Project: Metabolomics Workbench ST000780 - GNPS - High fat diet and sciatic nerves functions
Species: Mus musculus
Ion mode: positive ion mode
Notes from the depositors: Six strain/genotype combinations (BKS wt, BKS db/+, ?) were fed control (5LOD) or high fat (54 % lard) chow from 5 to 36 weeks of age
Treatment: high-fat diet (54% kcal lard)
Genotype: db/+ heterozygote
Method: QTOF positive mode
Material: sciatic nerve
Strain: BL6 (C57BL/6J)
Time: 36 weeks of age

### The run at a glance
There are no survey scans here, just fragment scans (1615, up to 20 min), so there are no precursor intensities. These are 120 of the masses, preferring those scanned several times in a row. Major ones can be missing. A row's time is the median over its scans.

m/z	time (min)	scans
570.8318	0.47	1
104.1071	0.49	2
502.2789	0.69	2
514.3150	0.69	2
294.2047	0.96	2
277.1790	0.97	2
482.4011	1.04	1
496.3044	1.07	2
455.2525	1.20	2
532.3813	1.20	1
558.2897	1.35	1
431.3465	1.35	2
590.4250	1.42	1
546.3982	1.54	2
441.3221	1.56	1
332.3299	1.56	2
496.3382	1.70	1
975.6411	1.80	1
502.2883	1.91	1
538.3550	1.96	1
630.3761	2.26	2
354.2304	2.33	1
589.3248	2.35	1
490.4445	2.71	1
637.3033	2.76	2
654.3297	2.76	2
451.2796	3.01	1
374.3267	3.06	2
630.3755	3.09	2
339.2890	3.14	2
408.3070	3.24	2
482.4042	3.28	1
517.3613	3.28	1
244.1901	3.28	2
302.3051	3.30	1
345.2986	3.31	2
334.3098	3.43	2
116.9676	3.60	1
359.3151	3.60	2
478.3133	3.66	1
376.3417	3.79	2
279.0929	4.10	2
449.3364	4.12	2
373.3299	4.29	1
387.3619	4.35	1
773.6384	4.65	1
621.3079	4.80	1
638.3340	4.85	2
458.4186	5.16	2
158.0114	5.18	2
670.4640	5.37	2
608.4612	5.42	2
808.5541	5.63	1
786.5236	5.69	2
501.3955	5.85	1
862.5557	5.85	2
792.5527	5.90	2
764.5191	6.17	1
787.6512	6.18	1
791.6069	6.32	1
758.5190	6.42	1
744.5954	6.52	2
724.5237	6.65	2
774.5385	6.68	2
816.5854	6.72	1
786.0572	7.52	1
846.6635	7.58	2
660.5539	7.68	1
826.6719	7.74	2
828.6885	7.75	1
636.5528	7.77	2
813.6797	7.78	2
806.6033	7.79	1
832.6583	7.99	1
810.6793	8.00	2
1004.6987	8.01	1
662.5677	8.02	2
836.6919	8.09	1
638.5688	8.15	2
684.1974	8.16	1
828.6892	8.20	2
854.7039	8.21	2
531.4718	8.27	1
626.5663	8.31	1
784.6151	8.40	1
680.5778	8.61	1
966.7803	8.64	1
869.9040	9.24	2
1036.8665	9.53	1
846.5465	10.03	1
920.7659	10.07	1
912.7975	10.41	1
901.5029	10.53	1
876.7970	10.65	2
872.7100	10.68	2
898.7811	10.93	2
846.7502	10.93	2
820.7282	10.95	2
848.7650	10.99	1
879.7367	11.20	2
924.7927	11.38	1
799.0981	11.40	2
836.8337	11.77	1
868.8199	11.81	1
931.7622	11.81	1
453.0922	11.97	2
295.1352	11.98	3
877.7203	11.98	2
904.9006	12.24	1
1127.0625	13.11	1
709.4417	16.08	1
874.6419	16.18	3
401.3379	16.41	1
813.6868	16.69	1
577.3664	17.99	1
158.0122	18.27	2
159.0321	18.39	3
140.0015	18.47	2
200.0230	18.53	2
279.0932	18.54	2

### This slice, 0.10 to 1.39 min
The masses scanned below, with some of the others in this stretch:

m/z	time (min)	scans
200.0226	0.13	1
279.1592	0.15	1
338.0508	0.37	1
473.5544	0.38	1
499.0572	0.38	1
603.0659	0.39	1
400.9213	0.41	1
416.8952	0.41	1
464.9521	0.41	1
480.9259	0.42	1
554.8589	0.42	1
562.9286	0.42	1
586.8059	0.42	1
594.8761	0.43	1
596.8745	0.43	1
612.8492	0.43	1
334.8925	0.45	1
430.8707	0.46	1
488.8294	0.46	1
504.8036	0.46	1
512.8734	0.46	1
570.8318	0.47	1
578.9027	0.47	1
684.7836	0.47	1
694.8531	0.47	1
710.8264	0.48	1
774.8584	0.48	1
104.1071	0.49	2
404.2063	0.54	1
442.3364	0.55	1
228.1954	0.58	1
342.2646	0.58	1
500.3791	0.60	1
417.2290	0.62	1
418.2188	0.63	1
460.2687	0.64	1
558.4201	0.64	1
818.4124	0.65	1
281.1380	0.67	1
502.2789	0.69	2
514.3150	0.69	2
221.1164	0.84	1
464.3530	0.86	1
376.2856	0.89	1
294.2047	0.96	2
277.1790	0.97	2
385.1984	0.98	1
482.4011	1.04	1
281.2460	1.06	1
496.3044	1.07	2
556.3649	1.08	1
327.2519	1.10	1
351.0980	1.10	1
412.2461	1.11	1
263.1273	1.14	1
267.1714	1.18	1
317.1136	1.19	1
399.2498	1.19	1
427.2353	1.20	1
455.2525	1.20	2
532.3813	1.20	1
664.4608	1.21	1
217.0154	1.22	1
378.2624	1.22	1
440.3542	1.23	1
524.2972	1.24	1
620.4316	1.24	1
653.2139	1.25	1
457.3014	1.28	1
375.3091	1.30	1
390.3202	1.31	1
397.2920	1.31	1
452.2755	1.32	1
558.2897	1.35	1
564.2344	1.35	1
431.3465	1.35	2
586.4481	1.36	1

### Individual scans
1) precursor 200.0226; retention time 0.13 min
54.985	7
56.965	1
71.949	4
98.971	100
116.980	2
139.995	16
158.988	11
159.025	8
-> Reads as calcium adduct ion (CaC6H10NO4+). A better scan would help confirm this. (p = 0.73)

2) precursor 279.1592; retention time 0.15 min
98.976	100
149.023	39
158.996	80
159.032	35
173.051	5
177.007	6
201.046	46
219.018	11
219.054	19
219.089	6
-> Reads as calcium adduct ion (CaC10H27N2O4+). (p = 0.73)

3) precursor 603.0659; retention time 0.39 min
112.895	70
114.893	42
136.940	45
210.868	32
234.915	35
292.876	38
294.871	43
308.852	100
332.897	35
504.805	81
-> Reads as inorganic or metal-containing ion. (p = 0.80)

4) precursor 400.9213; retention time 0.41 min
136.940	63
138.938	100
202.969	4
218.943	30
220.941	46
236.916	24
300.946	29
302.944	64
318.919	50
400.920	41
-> Reads as inorganic or metal-containing ion. (p = 0.80)

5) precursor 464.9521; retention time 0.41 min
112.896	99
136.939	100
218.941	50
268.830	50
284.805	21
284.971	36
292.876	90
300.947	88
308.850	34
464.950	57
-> Reads as inorganic or metal-containing ion. (p = 0.80)

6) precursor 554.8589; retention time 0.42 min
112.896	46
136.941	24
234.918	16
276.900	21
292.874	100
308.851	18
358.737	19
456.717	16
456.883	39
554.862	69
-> Reads as inorganic or metal-containing ion. (p = 0.80)

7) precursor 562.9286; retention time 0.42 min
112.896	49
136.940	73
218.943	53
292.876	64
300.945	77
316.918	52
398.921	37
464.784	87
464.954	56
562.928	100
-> Reads as inorganic or metal-containing ion. (p = 0.80)

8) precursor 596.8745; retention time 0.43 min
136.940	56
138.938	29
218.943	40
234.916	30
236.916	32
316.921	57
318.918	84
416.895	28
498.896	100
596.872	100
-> Reads as inorganic or metal-containing ion. (p = 0.80)

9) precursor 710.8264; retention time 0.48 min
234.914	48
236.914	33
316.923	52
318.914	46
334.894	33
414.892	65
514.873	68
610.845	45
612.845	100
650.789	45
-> Reads as salt cluster ion (C9H13O20PNa7K2+). (p = 0.53)

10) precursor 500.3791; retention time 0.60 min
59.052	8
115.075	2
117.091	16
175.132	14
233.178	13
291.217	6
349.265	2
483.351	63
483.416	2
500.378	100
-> Composition C24H54NO9+; not identified further. (p = 0.98). Likely class: Organooxygen compounds.
Peak assignments: 117.091 = C6H13O2+; 175.132 = C9H19O3+; 233.178 = C15H23NO+•; 483.351 = C24H51O9+ (NH3 lost); 500.378 = C24H54NO9+ precursor

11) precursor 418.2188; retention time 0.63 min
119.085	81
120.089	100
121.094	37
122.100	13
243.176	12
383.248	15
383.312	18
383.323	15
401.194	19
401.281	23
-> Mass differences fit NH3 to 401.194. By mass alone: 119.085 C9H11+.

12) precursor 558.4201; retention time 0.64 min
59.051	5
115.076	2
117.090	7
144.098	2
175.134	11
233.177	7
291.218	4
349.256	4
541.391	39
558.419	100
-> [M+NH4]+ of C27H56O10; best candidate, uncertain: PPG (9), CC(O)COC(C)COC(C)COC(C)COC(C)COC(C)COC(C)COC(C)COC(C)CO. (p = 0.67).
Peak assignments: 117.090 = C6H13O2+; 175.134 = C9H19O3+; 233.177 = C15H23NO+•; 291.218 = C15H31O5+; 541.391 = C27H57O10+ (NH3 lost); 558.419 = C27H60NO10+ precursor
Structure candidates for C27H56O10 [M+NH4]+, most likely first: PPG (9), CC(O)COC(C)COC(C)COC(C)COC(C)COC(C)COC(C)COC(C)COC(C)CO 0.67; not listed 0.33

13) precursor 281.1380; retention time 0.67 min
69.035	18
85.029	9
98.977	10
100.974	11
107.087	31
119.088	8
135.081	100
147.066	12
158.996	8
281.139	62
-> Ion formula probably C15H21O5+. A better scan would help confirm this. (p = 0.78).
Peak assignments: 85.029 = C4H5O2+ (C11H16O3 lost); 135.081 = C9H11O+ (C6H10O4 lost); 147.066 = C6H11O4+ (C9H10O lost); 281.139 = C15H21O5+ precursor

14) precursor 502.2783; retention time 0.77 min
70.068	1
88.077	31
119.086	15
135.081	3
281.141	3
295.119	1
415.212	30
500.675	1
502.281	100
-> By mass alone: 135.081 C9H11O+, 119.086 C9H11+.

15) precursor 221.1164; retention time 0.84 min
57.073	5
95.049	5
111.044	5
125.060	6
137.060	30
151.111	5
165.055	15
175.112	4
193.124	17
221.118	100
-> Composition C13H17O3+; not identified further. (p = 1.00).
Peak assignments: 95.049 = C6H7O+ (C7H10O2 lost); 111.044 = C6H7O2+ (C7H10O lost); 125.060 = C7H9O2+ (C6H8O lost); 137.060 = C8H9O2+ (C5H8O lost); 151.111 = C10H15O+ (C3H2O2 lost); 165.055 = C9H9O3+ (C4H8 lost); 175.112 = C12H15O+ (CH2O2 lost); 193.124 = C12H17O2+ (CO lost); 221.118 = C13H17O3+ precursor

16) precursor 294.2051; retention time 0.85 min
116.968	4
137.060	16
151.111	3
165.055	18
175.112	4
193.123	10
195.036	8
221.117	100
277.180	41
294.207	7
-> Composition C17H28NO3+; not identified further. (p = 1.00).
Peak assignments: 137.060 = C8H9O2+ (C9H19NO lost); 165.055 = C9H9O3+ (C8H19N lost); 193.123 = C12H17O2+ (C5H11NO lost); 221.117 = C13H17O3+ (C4H11N lost); 277.180 = C17H25O3+ (NH3 lost); 294.207 = C17H28NO3+ precursor

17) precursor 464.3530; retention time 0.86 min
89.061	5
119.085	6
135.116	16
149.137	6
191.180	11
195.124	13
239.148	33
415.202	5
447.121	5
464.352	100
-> By mass alone: 119.085 C9H11+, 89.061 C4H9O2+.

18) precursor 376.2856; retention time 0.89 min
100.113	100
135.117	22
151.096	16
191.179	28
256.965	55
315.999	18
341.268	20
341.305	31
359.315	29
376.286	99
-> By mass alone: 135.117 C10H15+, 100.113 C6H14N+.

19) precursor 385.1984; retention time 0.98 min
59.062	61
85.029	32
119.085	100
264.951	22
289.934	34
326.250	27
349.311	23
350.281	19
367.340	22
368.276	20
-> Ion formula probably C23H29O5+.

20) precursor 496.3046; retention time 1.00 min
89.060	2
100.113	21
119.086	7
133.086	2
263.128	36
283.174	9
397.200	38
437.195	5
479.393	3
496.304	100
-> By mass alone: 119.086 C9H11+, 100.113 C6H14N+, 89.060 C4H9O2+.

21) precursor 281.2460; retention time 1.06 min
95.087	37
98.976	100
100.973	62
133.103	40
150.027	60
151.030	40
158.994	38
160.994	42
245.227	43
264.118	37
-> Mass differences fit 2 H2O to 245.227.

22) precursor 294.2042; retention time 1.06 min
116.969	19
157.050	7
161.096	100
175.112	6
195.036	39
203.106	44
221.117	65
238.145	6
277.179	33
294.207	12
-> Composition C17H28NO3+; not identified further. (p = 1.00).
Peak assignments: 161.096 = C11H13O+ (C6H15NO2 lost); 175.112 = C12H15O+ (C5H13NO2 lost); 221.117 = C13H17O3+ (C4H11N lost); 238.145 = C13H20NO3+ (C4H8 lost); 277.179 = C17H25O3+ (NH3 lost); 294.207 = C17H28NO3+ precursor

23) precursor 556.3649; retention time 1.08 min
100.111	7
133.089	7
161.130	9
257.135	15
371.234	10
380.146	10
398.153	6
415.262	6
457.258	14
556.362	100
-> By mass alone: 100.111 C6H14N+.

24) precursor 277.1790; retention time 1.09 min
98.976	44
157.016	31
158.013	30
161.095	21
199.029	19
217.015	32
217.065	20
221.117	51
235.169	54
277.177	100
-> Mass differences fit C4H8 to 221.117.

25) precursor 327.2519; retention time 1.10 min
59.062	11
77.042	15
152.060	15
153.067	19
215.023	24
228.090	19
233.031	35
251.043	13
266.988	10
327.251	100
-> Ion formula probably C19H35O4+. The call may need more than this one scan.

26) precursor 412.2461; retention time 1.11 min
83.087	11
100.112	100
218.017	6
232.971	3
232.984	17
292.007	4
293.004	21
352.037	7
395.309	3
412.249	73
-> By mass alone: 100.112 C6H14N+, 83.087 C6H11+.

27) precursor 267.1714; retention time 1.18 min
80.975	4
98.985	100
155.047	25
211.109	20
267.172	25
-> [M+H]+ of C12H27O4P: Tributyl phosphate, CCCCOP(=O)(OCCCC)OCCCC. (p = 0.92). Likely class: Organic phosphoric acids and derivatives.
Peak assignments: 98.985 = H4O4P+ (C12H24 lost); 155.047 = C4H12O4P+ (C8H16 lost); 211.109 = C8H20O4P+ from *OP(=O)(OCCCC)OCCCC; 267.172 = C12H28O4P+ precursor
Structure candidates for C12H27O4P [M+H]+, most likely first: Tributyl phosphate, CCCCOP(=O)(OCCCC)OCCCC 0.92; not listed 0.08

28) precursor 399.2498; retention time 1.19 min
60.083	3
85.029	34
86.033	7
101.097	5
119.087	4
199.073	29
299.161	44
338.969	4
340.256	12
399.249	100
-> [M+H]+ of C18H39O7P: Tri(butoxyethyl)phosphate, CCCCOCCOP(=O)(OCCOCCCC)OCCOCCCC. (p = 0.95). Likely class: Organic phosphoric acids and derivatives.
Peak assignments: 85.029 = C4H5O2+; 101.097 = C6H13O+ from *CCOCCCC; 199.073 = C6H16O5P+; 299.161 = C12H28O6P+ from *OP(=O)(OCCOCCCC)OCCOCCCC; 399.249 = C18H40O7P+ precursor
Structure candidates for C18H39O7P [M+H]+, most likely first: Tri(butoxyethyl)phosphate, CCCCOCCOP(=O)(OCCOCCCC)OCCOCCCC 0.95; not listed 0.05

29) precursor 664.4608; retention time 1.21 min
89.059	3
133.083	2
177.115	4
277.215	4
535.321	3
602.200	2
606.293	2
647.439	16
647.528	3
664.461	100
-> Mass differences fit NH3 to 647.439. By mass alone: 89.059 C4H9O2+.

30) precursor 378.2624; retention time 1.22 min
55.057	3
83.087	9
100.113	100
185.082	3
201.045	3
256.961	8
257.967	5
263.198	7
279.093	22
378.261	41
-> Likely formula C22H35NO4 ([M+H]+, ion C22H36NO4+). (p = 0.94). Likely class: Benzene and substituted derivatives.
Peak assignments: 100.113 = C6H14N+; 378.261 = C22H36NO4+ precursor

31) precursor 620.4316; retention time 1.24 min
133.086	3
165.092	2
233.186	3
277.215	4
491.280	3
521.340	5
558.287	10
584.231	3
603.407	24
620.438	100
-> [M+NH4]+ of C32H58O10; best candidate, uncertain: Igepal CA, CC(C)(C)CC(C)(C)c1ccc(OCCOCCOCCOCCOCCOCCOCCOCCOCCO)cc1. A better scan would help confirm this. (p = 0.61).
Peak assignments: 133.086 = C6H13O3+; 165.092 = C10H13O2+; 277.215 = C18H29O2+; 603.407 = C32H59O10+ (NH3 lost); 620.438 = C32H62NO10+ precursor
Structure candidates for C32H58O10 [M+NH4]+, most likely first: Igepal CA, CC(C)(C)CC(C)(C)c1ccc(OCCOCCOCCOCCOCCOCCOCCOCCOCCO)cc1 0.61; CCCCCCCCc1ccc(OCCOCCOCCOCCOCCOCCOCCOCCOCCO)cc1 0.05; not listed 0.34

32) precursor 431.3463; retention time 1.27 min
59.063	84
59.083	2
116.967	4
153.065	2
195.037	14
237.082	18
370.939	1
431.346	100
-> Composition C23H47N2O5+; not identified further. Another ion of the same compound would help confirm this. Some main peaks are unassigned, so the spectrum may be mixed.

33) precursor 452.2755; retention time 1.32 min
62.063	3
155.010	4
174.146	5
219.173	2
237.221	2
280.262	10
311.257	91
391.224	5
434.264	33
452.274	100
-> lysophosphatidylethanolamine; LPE 16:1; C21H42NO7P; [M+H]+. Double-bond position and branching are not determined.
Peak assignments: 155.010 = C3H8O5P+; 280.262 = C18H34NO+ (C3H9O6P lost); 311.257 = C19H35O3+ (C2H8NO4P lost); 391.224 = C19H36O6P+ (C2H7NO lost); 434.264 = C21H41NO6P+ (H2O lost); 452.274 = C21H43NO7P+ precursor

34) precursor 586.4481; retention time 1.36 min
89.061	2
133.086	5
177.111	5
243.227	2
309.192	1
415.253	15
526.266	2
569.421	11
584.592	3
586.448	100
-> Tentatively CCCCCCCCCCCOCCOCCOCCOCCOCCOCCOCCOCCOCCO or a related isomer (C29H60O10, [M+NH4]+). (p = 0.50). Likely class: Organooxygen compounds.
Peak assignments: 89.061 = C4H9O2+; 133.086 = C6H13O3+; 177.111 = C8H17O4+; 309.192 = C14H29O7+; 415.253 = C18H39O10+ (C11H25N lost); 586.448 = C29H64NO10+ precursor
Structure candidates for C29H60O10 [M+NH4]+, most likely first: CCCCCCCCCCCOCCOCCOCCOCCOCCOCCOCCOCCOCCO 0.24; CCCCCCCCCC(C)OCCOCCOCCOCCOCCOCCOCCOCCOCCO (in silico) 0.05; not listed 0.71

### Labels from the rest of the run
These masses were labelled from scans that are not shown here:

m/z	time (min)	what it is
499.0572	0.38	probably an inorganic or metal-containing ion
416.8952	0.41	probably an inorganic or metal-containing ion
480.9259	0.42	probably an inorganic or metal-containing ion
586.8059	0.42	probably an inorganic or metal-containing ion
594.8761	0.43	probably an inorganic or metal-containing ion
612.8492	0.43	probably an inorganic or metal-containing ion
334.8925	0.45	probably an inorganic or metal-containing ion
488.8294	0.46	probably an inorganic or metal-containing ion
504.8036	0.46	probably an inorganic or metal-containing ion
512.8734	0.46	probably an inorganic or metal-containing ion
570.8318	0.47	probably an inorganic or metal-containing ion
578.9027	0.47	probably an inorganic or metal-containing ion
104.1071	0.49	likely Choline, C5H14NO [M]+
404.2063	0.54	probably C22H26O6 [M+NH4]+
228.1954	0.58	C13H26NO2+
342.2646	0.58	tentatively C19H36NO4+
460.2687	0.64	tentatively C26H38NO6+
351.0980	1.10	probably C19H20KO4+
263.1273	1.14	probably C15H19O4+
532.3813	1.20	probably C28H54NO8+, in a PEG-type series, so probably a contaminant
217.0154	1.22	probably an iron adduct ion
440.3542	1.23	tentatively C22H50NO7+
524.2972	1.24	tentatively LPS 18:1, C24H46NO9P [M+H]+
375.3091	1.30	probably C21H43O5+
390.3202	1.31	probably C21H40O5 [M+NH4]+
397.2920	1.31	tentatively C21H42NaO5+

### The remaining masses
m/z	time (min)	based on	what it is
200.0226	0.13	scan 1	probably a calcium adduct ion
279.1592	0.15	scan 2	probably a calcium adduct ion
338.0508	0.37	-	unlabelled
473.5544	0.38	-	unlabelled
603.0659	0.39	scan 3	probably an inorganic or metal-containing ion
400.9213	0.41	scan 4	probably an inorganic or metal-containing ion
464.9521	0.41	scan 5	probably an inorganic or metal-containing ion
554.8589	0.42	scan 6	probably an inorganic or metal-containing ion
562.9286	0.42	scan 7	probably an inorganic or metal-containing ion
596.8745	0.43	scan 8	probably an inorganic or metal-containing ion
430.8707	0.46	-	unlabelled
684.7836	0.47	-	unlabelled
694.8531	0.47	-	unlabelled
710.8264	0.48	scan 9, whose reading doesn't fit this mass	unlabelled
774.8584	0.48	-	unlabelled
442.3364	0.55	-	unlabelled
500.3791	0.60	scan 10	C24H54NO9+
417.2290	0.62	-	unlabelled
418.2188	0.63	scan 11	unlabelled
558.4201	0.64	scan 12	tentatively PPG (9), C27H56O10 [M+NH4]+, usually a lab contaminant
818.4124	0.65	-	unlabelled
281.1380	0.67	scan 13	tentatively C15H21O5+
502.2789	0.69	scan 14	unlabelled
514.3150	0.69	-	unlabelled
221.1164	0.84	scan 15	C13H17O3+
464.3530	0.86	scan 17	unlabelled
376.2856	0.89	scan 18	unlabelled
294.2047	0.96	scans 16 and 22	C17H28NO3+
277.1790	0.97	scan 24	unlabelled
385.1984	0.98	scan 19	tentatively C23H29O5+
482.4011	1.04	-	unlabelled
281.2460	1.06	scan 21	unlabelled
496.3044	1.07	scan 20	unlabelled
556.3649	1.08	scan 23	unlabelled
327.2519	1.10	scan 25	tentatively C19H35O4+
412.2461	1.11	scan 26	unlabelled
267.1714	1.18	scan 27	Tributyl phosphate, C12H27O4P [M+H]+, usually a lab contaminant
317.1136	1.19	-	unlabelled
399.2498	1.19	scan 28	Tri(butoxyethyl)phosphate, C18H39O7P [M+H]+, usually a lab contaminant
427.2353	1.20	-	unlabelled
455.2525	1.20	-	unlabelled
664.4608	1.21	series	likely an ethoxylated polymer, in a series with steps of C2H4O
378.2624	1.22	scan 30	probably C22H35NO4 [M+H]+
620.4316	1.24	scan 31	tentatively Igepal CA, C32H58O10 [M+NH4]+, usually a lab contaminant
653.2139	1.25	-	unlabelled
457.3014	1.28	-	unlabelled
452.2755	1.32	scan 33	LPE 16:1, C21H42NO7P [M+H]+
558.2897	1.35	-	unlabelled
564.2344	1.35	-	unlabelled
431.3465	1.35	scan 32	probably C23H47N2O5+ (the spectrum may be mixed)
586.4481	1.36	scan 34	tentatively CCCCCCCCCCCOCCOCCOCCOCCOCCOCCOCCOCCOCCO or an isomer, C29H60O10 [M+NH4]+, usually a lab contaminant